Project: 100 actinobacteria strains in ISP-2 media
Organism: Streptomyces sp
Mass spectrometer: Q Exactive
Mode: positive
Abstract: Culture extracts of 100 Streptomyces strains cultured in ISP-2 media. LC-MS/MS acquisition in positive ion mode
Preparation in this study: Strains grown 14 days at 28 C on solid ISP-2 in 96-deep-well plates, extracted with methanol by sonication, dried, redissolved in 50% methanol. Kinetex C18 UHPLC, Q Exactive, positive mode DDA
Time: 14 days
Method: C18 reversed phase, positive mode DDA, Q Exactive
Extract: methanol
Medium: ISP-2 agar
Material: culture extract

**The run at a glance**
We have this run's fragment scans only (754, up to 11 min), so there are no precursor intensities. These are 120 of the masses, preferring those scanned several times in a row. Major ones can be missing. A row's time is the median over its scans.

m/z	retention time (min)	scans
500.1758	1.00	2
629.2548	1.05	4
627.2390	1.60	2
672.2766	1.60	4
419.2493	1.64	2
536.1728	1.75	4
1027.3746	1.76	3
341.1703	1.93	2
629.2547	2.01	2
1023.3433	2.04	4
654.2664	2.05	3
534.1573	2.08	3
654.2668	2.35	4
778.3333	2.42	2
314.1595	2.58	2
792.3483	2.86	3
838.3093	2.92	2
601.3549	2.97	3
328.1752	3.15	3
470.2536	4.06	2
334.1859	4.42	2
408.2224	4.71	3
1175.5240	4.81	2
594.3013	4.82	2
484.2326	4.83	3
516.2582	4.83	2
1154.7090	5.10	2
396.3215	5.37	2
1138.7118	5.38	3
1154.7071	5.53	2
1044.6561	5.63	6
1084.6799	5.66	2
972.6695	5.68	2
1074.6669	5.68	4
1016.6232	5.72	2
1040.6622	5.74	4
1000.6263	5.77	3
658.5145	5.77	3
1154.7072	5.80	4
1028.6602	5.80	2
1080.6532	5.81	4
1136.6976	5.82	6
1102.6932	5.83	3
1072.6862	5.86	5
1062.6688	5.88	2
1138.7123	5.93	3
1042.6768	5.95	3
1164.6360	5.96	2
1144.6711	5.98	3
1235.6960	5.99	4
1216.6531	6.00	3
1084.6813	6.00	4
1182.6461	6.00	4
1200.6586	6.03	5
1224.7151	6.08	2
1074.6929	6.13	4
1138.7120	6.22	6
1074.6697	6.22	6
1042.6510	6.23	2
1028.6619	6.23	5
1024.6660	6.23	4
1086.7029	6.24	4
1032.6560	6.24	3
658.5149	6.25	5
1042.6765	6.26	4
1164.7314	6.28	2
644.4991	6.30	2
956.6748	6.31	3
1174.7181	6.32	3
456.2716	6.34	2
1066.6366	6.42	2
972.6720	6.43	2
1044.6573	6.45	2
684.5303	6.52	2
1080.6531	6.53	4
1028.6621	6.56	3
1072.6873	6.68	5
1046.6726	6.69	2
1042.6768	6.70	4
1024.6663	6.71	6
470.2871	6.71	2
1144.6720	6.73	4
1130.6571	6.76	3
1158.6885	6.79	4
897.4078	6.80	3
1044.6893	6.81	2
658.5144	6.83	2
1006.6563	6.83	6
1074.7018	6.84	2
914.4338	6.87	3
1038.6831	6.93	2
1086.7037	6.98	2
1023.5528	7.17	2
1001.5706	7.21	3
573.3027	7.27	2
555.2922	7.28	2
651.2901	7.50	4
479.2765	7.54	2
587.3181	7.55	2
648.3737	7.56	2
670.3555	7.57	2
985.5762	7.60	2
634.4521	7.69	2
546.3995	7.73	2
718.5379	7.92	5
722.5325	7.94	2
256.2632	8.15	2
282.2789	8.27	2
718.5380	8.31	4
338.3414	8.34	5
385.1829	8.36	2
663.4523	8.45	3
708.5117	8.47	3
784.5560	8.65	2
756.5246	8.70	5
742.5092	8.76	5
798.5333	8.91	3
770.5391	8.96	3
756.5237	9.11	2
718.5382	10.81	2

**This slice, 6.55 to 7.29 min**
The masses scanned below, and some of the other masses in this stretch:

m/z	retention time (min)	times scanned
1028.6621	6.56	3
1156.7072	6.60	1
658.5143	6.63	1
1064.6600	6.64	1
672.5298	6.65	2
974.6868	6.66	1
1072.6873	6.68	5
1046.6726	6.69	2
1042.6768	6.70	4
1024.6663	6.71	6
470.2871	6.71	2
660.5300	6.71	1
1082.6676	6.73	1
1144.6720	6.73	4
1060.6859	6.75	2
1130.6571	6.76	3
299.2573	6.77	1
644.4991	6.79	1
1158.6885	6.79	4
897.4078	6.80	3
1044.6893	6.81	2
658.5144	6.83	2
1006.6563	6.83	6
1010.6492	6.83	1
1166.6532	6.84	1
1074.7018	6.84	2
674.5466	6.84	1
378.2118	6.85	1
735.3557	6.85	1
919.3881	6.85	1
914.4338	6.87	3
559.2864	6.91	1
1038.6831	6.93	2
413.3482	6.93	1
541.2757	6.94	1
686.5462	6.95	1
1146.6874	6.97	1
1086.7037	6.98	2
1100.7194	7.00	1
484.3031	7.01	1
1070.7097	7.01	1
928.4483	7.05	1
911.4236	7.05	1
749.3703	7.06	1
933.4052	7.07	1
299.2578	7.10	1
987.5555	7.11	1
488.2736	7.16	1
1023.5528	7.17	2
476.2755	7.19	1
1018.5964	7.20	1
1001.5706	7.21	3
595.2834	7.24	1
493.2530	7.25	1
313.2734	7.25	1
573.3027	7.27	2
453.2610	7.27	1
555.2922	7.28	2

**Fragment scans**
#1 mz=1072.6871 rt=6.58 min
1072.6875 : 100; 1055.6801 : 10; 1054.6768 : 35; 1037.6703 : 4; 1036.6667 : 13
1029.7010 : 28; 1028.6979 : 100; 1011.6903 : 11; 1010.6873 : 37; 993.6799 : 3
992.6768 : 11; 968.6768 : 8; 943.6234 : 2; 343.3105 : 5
C55H98N3O17+; most likely C55H97N3O17 as [M+H]+. No structure assigned. (p = 0.89).
Peak formulas, by exact mass: 343.3105 C23H39N2+ | 968.6768 C52H94N3O13+ | 992.6768 C54H94N3O13+ (loss of CH4O4) | 1010.6873 C54H96N3O14+ (loss of CH2O3) | 1028.6979 C54H98N3O15+ (loss of CO2) | 1036.6667 C55H94N3O15+ (loss of 2 H2O) | 1054.6768 C55H96N3O16+ (loss of H2O) | 1072.6875 C55H98N3O17+ (precursor)

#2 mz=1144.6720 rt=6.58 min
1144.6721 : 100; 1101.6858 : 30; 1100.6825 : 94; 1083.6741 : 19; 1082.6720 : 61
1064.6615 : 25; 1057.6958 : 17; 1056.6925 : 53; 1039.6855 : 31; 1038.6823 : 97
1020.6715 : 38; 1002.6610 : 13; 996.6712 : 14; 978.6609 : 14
Best ion formula, uncertain: C57H98N3O20+. (p = 0.54).
Peak formulas, by exact mass: 996.6712 C53H94N3O14+ | 1020.6715 C55H94N3O14+ | 1038.6823 C55H96N3O15+ | 1056.6925 C55H98N3O16+ (loss of C2O4) | 1064.6615 C56H94N3O16+ (loss of CH4O4) | 1082.6720 C56H96N3O17+ (loss of CH2O3) | 1100.6825 C56H98N3O18+ (loss of CO2) | 1144.6721 C57H98N3O20+ (precursor)

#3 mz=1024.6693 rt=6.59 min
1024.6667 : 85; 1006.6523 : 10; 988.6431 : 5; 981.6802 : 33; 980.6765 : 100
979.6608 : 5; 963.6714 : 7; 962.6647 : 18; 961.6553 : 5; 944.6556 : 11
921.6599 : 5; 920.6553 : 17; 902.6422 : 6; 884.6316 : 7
C54H94N3O15+; most likely C54H93N3O15 as [M+H]+. No structure assigned. (p = 0.72).
Peak formulas, by exact mass: 920.6553 C51H90N3O11+ | 944.6556 C53H90N3O11+ (loss of CH4O4) | 962.6647 C53H92N3O12+ (loss of CH2O3) | 980.6765 C53H94N3O13+ (loss of CO2) | 988.6431 C54H90N3O13+ (loss of 2 H2O) | 1006.6523 C54H92N3O14+ (loss of H2O) | 1024.6667 C54H94N3O15+ (precursor)

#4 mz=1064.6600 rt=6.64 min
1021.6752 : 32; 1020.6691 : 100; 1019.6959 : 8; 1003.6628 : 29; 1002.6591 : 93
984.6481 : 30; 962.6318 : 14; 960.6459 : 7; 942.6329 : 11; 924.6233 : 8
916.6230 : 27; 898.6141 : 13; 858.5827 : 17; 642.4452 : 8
C54H95N3NaO16+; most likely C54H95N3O16 as [M+Na]+. No structure assigned. (p = 0.81).
Peak formulas, by exact mass: 942.6329 C48H91N2NaO14+• | 960.6459 C51H91N3NaO12+ | 984.6481 C53H91N3NaO12+ (loss of CH4O4) | 1002.6591 C53H93N3NaO13+ (loss of CH2O3) | 1020.6691 C53H95N3NaO14+ (loss of CO2)
Structure candidates for C54H95N3O16 [M+Na]+, most likely first: Neocopiamycin B, CN=C(N)NCCCC=CCCCC(C)CC(C)C1OC(=O)C=CC(C)C(O)CC(O)C(C)C(O)CCC(C)CCC2(O)OC(CC(OC(=O)CC(=O)O)CC(O)CC(O)C(C)C(O)C=CC1C)CC(O)C2O, p=38% | something else, p=62%

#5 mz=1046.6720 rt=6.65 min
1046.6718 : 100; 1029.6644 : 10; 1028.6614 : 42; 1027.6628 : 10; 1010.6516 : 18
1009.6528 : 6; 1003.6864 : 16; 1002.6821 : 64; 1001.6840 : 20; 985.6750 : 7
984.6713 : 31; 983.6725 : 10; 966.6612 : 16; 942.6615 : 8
Best ion formula, uncertain: C53H96N3O17+. This ion alone may not settle the call. (p = 0.66).
Peak formulas, by exact mass: 942.6615 C50H92N3O13+ | 966.6612 C52H92N3O13+ (loss of CH4O4) | 984.6713 C52H94N3O14+ (loss of CH2O3) | 1002.6821 C52H96N3O15+ (loss of CO2) | 1010.6516 C53H92N3O15+ (loss of 2 H2O) | 1028.6614 C53H94N3O16+ (loss of H2O) | 1046.6718 C53H96N3O17+ (precursor)

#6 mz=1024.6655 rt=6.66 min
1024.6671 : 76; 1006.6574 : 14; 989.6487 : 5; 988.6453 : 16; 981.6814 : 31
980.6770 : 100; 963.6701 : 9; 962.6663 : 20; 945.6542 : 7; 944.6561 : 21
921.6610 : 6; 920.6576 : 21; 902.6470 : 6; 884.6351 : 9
C54H94N3O15+; most likely C54H93N3O15 as [M+H]+. No structure assigned. (p = 0.72).
Peak formulas, by exact mass: 884.6351 C51H86N3O9+ | 920.6576 C51H90N3O11+ | 944.6561 C53H90N3O11+ (loss of CH4O4) | 962.6663 C53H92N3O12+ (loss of CH2O3) | 980.6770 C53H94N3O13+ (loss of CO2) | 988.6453 C54H90N3O13+ (loss of 2 H2O) | 1006.6574 C54H92N3O14+ (loss of H2O) | 1024.6671 C54H94N3O15+ (precursor)

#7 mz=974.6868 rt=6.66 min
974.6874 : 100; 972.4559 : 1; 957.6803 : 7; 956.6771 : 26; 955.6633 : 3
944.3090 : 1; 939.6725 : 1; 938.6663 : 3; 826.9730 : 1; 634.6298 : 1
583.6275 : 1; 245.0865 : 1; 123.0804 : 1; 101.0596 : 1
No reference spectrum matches. No formula scored well. Mass differences fit H2O to 956.6771, 2 H2O to 938.6663.

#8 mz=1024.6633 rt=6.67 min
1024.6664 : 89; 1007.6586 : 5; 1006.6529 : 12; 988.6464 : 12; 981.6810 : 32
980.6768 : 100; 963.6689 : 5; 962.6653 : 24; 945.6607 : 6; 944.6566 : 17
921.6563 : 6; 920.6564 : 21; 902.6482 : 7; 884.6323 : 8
C54H94N3O15+; most likely C54H93N3O15 as [M+H]+. No structure assigned. (p = 0.72).
Peak formulas, by exact mass: 920.6564 C51H90N3O11+ | 944.6566 C53H90N3O11+ (loss of CH4O4) | 962.6653 C53H92N3O12+ (loss of CH2O3) | 980.6768 C53H94N3O13+ (loss of CO2) | 988.6464 C54H90N3O13+ (loss of 2 H2O) | 1006.6529 C54H92N3O14+ (loss of H2O) | 1024.6664 C54H94N3O15+ (precursor)

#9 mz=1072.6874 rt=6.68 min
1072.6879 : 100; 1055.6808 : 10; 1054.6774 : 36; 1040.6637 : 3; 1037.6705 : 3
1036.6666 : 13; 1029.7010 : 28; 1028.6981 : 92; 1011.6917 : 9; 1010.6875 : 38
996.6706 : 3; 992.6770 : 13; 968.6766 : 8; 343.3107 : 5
C55H98N3O17+; most likely C55H97N3O17 as [M+H]+. No structure assigned. (p = 0.89).
Peak formulas, by exact mass: 343.3107 C23H39N2+ | 968.6766 C52H94N3O13+ | 992.6770 C54H94N3O13+ (loss of CH4O4) | 1010.6875 C54H96N3O14+ (loss of CH2O3) | 1028.6981 C54H98N3O15+ (loss of CO2) | 1036.6666 C55H94N3O15+ (loss of 2 H2O) | 1054.6774 C55H96N3O16+ (loss of H2O) | 1072.6879 C55H98N3O17+ (precursor)

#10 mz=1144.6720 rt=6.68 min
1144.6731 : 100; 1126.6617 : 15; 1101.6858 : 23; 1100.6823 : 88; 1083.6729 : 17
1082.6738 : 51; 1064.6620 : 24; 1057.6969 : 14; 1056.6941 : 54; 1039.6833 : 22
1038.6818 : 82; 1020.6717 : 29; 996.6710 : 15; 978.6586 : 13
Best ion formula, uncertain: C57H98N3O20+. (p = 0.54).
Peak formulas, by exact mass: 996.6710 C53H94N3O14+ | 1020.6717 C55H94N3O14+ | 1038.6818 C55H96N3O15+ | 1056.6941 C55H98N3O16+ (loss of C2O4) | 1064.6620 C56H94N3O16+ (loss of CH4O4) | 1082.6738 C56H96N3O17+ (loss of CH2O3) | 1100.6823 C56H98N3O18+ (loss of CO2) | 1126.6617 C57H96N3O19+ (loss of H2O) | 1144.6731 C57H98N3O20+ (precursor)

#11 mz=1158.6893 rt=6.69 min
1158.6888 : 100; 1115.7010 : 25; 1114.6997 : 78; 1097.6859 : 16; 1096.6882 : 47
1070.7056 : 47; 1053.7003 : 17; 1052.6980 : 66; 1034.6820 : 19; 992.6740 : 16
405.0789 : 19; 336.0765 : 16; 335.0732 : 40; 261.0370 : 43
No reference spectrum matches. No formula scored well. Mass differences fit CO2 to 1114.6997.

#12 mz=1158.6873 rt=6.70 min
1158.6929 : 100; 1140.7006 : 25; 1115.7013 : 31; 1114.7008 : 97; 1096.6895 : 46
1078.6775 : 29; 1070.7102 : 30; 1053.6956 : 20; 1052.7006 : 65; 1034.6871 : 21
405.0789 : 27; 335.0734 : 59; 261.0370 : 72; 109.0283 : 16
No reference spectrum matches. No formula scored well. Mass differences fit CO2 to 1114.7008.

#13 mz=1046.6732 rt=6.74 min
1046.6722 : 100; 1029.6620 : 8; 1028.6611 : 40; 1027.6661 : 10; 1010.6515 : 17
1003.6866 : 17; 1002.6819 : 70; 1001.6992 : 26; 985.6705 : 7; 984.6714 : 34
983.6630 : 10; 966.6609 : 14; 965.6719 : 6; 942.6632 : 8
Best ion formula, uncertain: C53H96N3O17+. This ion alone may not settle the call. (p = 0.66).
Peak formulas, by exact mass: 942.6632 C50H92N3O13+ | 966.6609 C52H92N3O13+ (loss of CH4O4) | 984.6714 C52H94N3O14+ (loss of CH2O3) | 1002.6819 C52H96N3O15+ (loss of CO2) | 1010.6515 C53H92N3O15+ (loss of 2 H2O) | 1028.6611 C53H94N3O16+ (loss of H2O) | 1046.6722 C53H96N3O17+ (precursor)

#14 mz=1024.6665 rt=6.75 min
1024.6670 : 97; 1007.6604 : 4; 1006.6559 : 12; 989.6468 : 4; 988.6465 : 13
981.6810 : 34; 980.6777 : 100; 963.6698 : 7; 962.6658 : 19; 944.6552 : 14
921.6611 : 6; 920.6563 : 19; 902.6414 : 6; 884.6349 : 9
C54H94N3O15+; most likely C54H93N3O15 as [M+H]+. No structure assigned. (p = 0.72).
Peak formulas, by exact mass: 920.6563 C51H90N3O11+ | 944.6552 C53H90N3O11+ (loss of CH4O4) | 962.6658 C53H92N3O12+ (loss of CH2O3) | 980.6777 C53H94N3O13+ (loss of CO2) | 988.6465 C54H90N3O13+ (loss of 2 H2O) | 1006.6559 C54H92N3O14+ (loss of H2O) | 1024.6670 C54H94N3O15+ (precursor)

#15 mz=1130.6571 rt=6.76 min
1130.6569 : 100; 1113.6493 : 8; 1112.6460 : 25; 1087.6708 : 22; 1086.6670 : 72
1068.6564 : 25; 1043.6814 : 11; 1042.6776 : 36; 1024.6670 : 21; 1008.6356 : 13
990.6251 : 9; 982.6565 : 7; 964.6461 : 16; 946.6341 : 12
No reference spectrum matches. No formula scored well. Mass differences fit H2O to 1112.6460, CO2 to 1086.6670.

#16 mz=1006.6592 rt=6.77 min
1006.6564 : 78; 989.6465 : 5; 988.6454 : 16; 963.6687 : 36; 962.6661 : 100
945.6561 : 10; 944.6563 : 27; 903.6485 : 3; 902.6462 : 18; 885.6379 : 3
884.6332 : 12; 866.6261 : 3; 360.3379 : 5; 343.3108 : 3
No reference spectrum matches. No formula scored well. Mass differences fit H2O to 988.6454, CO2 to 962.6661.

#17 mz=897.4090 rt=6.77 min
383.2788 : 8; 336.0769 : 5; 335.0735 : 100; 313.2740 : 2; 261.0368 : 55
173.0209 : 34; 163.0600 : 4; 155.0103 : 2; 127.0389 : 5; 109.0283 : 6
Best ion formula, uncertain: C37H70O22P+. (p = 0.61).
Peak formulas, by exact mass: 109.0283 C6H5O2+ | 127.0389 C6H7O3+ | 173.0209 C3H10O6P+ | 261.0368 C6H14O9P+ | 335.0735 C9H20O11P+ | 383.2788 C22H39O5+
Structure candidates for C37H69O22P [M+H]+, most likely first: LPIM2(16:0/0:0), CCCCCCCCCCCCCCCC(=O)OCC(O)COP(=O)(O)OC1C(OC2OC(CO)C(O)C(O)C2O)C(O)C(O)C(O)C1OC1OC(CO)C(O)C(O)C1O, p=37% | something else, p=63%

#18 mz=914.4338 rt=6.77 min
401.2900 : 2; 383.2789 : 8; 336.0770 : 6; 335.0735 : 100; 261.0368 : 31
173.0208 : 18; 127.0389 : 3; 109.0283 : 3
Best ion formula, uncertain: C37H73NO22P+. (p = 0.58).
Peak formulas, by exact mass: 173.0208 C3H10O6P+ | 261.0368 C6H14O9P+ | 335.0735 C9H20O11P+ | 383.2789 C22H39O5+
Structure candidates for C37H69O22P [M+NH4]+, most likely first: LPIM2(16:0/0:0), CCCCCCCCCCCCCCCC(=O)OCC(O)COP(=O)(O)OC1C(OC2OC(CO)C(O)C(O)C2O)C(O)C(O)C(O)C1OC1OC(CO)C(O)C(O)C1O, p=19% | something else, p=81%

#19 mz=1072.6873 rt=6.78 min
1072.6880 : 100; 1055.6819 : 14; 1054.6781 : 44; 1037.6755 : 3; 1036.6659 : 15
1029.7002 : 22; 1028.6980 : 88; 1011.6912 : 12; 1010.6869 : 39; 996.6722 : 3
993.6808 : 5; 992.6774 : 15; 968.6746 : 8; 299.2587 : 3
C55H98N3O17+; most likely C55H97N3O17 as [M+H]+. No structure assigned. (p = 0.88).
Peak formulas, by exact mass: 968.6746 C52H94N3O13+ | 992.6774 C54H94N3O13+ (loss of CH4O4) | 1010.6869 C54H96N3O14+ (loss of CH2O3) | 1028.6980 C54H98N3O15+ (loss of CO2) | 1036.6659 C55H94N3O15+ (loss of 2 H2O) | 1054.6781 C55H96N3O16+ (loss of H2O) | 1072.6880 C55H98N3O17+ (precursor)

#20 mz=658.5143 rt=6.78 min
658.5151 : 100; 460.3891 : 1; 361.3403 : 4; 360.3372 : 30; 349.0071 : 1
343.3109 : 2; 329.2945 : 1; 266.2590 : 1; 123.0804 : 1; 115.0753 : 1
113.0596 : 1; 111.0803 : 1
Best ion formula, uncertain: C39H68N3O5+. (p = 0.51).
Peak formulas, by exact mass: 343.3109 C23H39N2+ | 360.3372 C23H42N3+ | 658.5151 C39H68N3O5+ (precursor)

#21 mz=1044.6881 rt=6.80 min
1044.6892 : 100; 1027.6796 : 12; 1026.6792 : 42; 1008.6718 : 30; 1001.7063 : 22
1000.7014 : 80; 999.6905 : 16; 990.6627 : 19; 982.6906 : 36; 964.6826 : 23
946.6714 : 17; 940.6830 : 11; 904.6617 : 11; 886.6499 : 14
Best ion formula, uncertain: C54H96N3O16+. The selected precursor is its M+2 isotope peak.

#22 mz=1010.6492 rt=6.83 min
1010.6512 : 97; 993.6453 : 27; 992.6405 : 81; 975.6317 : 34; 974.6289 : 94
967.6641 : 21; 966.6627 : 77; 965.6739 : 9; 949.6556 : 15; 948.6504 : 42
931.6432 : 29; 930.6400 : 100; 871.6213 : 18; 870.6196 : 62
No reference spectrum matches. No formula scored well. Mass differences fit H2O to 992.6405, 2 H2O to 974.6289, CO2 to 966.6627.

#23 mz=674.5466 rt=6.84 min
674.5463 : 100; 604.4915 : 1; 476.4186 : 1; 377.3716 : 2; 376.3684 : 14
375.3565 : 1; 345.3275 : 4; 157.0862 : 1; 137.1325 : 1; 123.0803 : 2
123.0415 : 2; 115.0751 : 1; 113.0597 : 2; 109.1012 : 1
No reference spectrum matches. No formula scored well. By mass alone: 157.0862 C8H13O3+, 137.1325 C10H17+, 113.0597 C6H9O2+, 109.1012 C8H13+.

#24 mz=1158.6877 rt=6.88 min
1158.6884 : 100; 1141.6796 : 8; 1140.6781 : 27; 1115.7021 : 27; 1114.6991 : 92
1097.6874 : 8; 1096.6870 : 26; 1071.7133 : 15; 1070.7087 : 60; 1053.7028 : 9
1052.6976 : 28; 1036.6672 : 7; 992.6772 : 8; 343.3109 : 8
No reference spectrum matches. No formula scored well. Mass differences fit H2O to 1140.6781, CO2 to 1114.6991.

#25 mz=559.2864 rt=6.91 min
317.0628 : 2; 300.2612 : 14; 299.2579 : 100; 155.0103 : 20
Ion formula C24H48O12P+; adduct and structure open. (p = 0.99). Likely class: Glycerophospholipids.
Peak formulas, by exact mass: 155.0103 C3H8O5P+ | 299.2579 C18H35O3+

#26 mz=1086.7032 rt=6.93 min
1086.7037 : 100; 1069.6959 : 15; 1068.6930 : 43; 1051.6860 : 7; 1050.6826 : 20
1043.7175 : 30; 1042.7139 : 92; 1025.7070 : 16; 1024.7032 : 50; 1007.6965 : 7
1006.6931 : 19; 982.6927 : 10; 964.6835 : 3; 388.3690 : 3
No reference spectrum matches. No formula scored well. Mass differences fit H2O to 1068.6930, 2 H2O to 1050.6826, CO2 to 1042.7139.

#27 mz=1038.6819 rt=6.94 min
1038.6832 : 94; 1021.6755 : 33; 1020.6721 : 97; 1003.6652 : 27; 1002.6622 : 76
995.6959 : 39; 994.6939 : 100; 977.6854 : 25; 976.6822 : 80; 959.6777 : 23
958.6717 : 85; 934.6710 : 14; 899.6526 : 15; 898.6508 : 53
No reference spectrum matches. No formula scored well. Mass differences fit H2O to 1020.6721, 2 H2O to 1002.6622, CO2 to 994.6939.

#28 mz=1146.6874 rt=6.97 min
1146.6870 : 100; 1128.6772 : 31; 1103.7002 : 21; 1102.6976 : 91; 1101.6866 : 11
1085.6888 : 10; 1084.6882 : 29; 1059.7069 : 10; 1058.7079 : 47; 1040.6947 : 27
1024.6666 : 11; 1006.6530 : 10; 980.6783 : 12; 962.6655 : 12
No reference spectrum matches. No formula scored well. Mass differences fit H2O to 1128.6772, CO2 to 1102.6976.

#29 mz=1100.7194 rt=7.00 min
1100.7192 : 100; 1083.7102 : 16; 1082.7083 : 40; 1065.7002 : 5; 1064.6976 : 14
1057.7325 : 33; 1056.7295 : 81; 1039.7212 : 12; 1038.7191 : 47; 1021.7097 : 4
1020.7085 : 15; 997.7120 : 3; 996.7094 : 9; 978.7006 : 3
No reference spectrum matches. No formula scored well. Mass differences fit H2O to 1082.7083, 2 H2O to 1064.6976, CO2 to 1056.7295.

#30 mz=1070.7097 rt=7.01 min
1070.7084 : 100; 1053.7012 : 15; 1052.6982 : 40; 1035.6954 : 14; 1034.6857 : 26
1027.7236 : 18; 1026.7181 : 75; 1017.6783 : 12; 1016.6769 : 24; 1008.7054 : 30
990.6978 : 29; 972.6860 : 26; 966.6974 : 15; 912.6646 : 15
Best ion formula, uncertain: C56H100N3O16+. (p = 0.72).
Peak formulas, by exact mass: 966.6974 C53H96N3O12+ | 972.6860 C55H94N3O11+ | 990.6978 C55H96N3O12+ (loss of CH4O4) | 1008.7054 C55H98N3O13+ (loss of CH2O3) | 1016.6769 C56H94N3O13+ (loss of 3 H2O) | 1026.7181 C55H100N3O14+ (loss of CO2) | 1034.6857 C56H96N3O14+ (loss of 2 H2O) | 1035.6954 C56H97N3O14+• | 1052.6982 C56H98N3O15+ (loss of H2O) | 1070.7084 C56H100N3O16+ (precursor)

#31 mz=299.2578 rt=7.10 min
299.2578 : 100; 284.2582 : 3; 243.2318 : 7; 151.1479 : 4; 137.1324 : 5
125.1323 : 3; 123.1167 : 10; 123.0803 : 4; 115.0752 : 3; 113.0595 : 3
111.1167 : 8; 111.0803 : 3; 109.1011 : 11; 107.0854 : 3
Ion formula C18H35O3+; adduct and structure open. (p = 0.98).
Peak formulas, by exact mass: 107.0854 C8H11+ | 109.1011 C8H13+ | 111.0803 C7H11O+ | 111.1167 C8H15+ | 113.0595 C6H9O2+ | 115.0752 C6H11O2+ | 123.0803 C8H11O+ | 123.1167 C9H15+ | 125.1323 C9H17+ | 137.1324 C10H17+ | 151.1479 C11H19+ | 243.2318 C15H31O2+ (loss of C3H4O) | 299.2578 C18H35O3+ (precursor)

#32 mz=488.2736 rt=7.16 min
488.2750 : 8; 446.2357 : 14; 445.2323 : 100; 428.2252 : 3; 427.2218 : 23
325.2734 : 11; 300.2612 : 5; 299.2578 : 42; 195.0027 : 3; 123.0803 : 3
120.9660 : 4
C22H44NNaO7P+; most likely C22H44NO7P as [M+Na]+. No structure assigned. (p = 0.95). Likely class: Glycerophospholipids.
Peak formulas, by exact mass: 299.2578 C18H35O3+ | 325.2734 C20H37O3+ | 427.2218 C20H37NaO6P+ (loss of C2H7NO) | 445.2323 C20H39NaO7P+ (loss of C2H5N) | 488.2750 C22H44NNaO7P+ (precursor)

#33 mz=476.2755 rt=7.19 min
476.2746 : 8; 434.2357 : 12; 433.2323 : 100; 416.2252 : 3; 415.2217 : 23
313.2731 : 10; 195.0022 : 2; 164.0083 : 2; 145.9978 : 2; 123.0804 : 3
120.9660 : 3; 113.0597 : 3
LPE 16:0, C21H44NO7P, [M+Na]+ (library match).
Peak formulas, by exact mass: 145.9978 C2H6NNaO3P+ | 164.0083 C2H8NNaO4P+ | 195.0022 C3H9NaO6P+ | 313.2731 C19H37O3+ | 415.2217 C19H37NaO6P+ (loss of C2H7NO) | 433.2323 C19H39NaO7P+ (loss of C2H5N) | 476.2746 C21H44NNaO7P+ (precursor)

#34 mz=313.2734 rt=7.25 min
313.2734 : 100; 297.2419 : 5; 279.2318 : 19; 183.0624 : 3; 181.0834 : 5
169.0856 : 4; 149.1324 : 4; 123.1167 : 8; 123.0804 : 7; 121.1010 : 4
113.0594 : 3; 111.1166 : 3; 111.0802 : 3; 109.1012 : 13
Ion formula C19H37O3+; adduct and structure open. (p = 0.92).
Peak formulas, by exact mass: 109.1012 C8H13+ | 111.0802 C7H11O+ | 111.1166 C8H15+ | 113.0594 C6H9O2+ | 121.1010 C9H13+ | 123.0804 C8H11O+ | 123.1167 C9H15+ | 149.1324 C11H17+ | 279.2318 C18H31O2+ | 297.2419 C18H33O3+ (loss of CH4) | 313.2734 C19H37O3+ (precursor)

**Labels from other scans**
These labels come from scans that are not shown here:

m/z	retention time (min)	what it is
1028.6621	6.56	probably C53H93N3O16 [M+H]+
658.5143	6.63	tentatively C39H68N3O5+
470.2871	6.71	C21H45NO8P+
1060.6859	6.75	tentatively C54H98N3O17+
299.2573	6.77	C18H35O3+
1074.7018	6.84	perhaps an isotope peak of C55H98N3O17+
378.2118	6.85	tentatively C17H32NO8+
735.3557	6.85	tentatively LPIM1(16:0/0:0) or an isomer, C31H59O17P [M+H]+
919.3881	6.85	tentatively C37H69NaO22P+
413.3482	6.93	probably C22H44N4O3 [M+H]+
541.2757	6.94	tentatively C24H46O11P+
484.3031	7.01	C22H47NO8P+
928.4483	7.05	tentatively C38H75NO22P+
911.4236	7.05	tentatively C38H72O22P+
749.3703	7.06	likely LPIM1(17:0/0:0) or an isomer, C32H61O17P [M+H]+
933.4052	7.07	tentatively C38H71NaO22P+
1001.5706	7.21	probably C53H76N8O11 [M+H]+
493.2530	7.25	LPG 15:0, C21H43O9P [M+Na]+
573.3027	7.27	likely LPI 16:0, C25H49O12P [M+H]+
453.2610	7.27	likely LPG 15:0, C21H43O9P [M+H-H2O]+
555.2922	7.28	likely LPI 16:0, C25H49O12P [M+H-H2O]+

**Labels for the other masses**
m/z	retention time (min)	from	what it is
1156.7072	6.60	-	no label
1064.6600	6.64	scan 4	probably C54H95N3O16 [M+Na]+
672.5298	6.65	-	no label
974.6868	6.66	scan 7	no label
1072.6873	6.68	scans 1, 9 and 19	probably C55H97N3O17 [M+H]+
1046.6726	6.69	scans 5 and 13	tentatively C53H96N3O17+
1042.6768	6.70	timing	probably [M+H]+ of the molecule that gives 1064.6600 (C54H95N3O16)
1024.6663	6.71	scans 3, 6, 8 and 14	probably C54H93N3O15 [M+H]+
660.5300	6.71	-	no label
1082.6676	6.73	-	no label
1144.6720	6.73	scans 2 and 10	tentatively C57H98N3O20+
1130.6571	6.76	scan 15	no label
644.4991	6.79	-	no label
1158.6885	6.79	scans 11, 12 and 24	no label
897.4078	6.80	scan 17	tentatively C37H70O22P+
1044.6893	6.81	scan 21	perhaps an isotope peak of C54H96N3O16+
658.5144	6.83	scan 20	tentatively C39H68N3O5+
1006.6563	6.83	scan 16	no label
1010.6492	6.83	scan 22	no label
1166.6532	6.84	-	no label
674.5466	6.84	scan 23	no label
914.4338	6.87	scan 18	tentatively C37H73NO22P+
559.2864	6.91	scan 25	C24H48O12P+
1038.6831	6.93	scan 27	no label
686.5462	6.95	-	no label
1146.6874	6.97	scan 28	no label
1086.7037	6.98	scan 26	no label
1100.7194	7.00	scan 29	no label
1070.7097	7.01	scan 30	tentatively C56H100N3O16+
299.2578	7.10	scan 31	C18H35O3+
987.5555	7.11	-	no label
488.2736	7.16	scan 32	probably C22H44NO7P [M+Na]+
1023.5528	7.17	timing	probably [M+Na]+ of the molecule that gives 1001.5706 (C53H76N8O11)
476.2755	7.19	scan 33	putatively LPE 16:0, C21H44NO7P [M+Na]+
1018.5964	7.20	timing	probably [M+NH4]+ of the molecule that gives 1001.5706 (C53H76N8O11)
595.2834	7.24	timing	probably [M+Na]+ of the molecule that gives 573.3027 (likely LPI 16:0)
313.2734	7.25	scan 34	C19H37O3+

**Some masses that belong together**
- At 6.64 min, 2 masses probably come from one molecule, C54H95N3O16: 1064.6600 [M+Na]+ and 1042.6768 [M+H]+.
- At 7.21 min, 3 masses probably come from one molecule, C53H76N8O11: 1001.5706 [M+H]+, 1023.5528 [M+Na]+ and 1018.5964 [M+NH4]+.
- At 7.27 min, 2 masses probably come from one molecule, likely LPI 16:0 (C25H49O12P): 573.3027 [M+H]+ and 595.2834 [M+Na]+.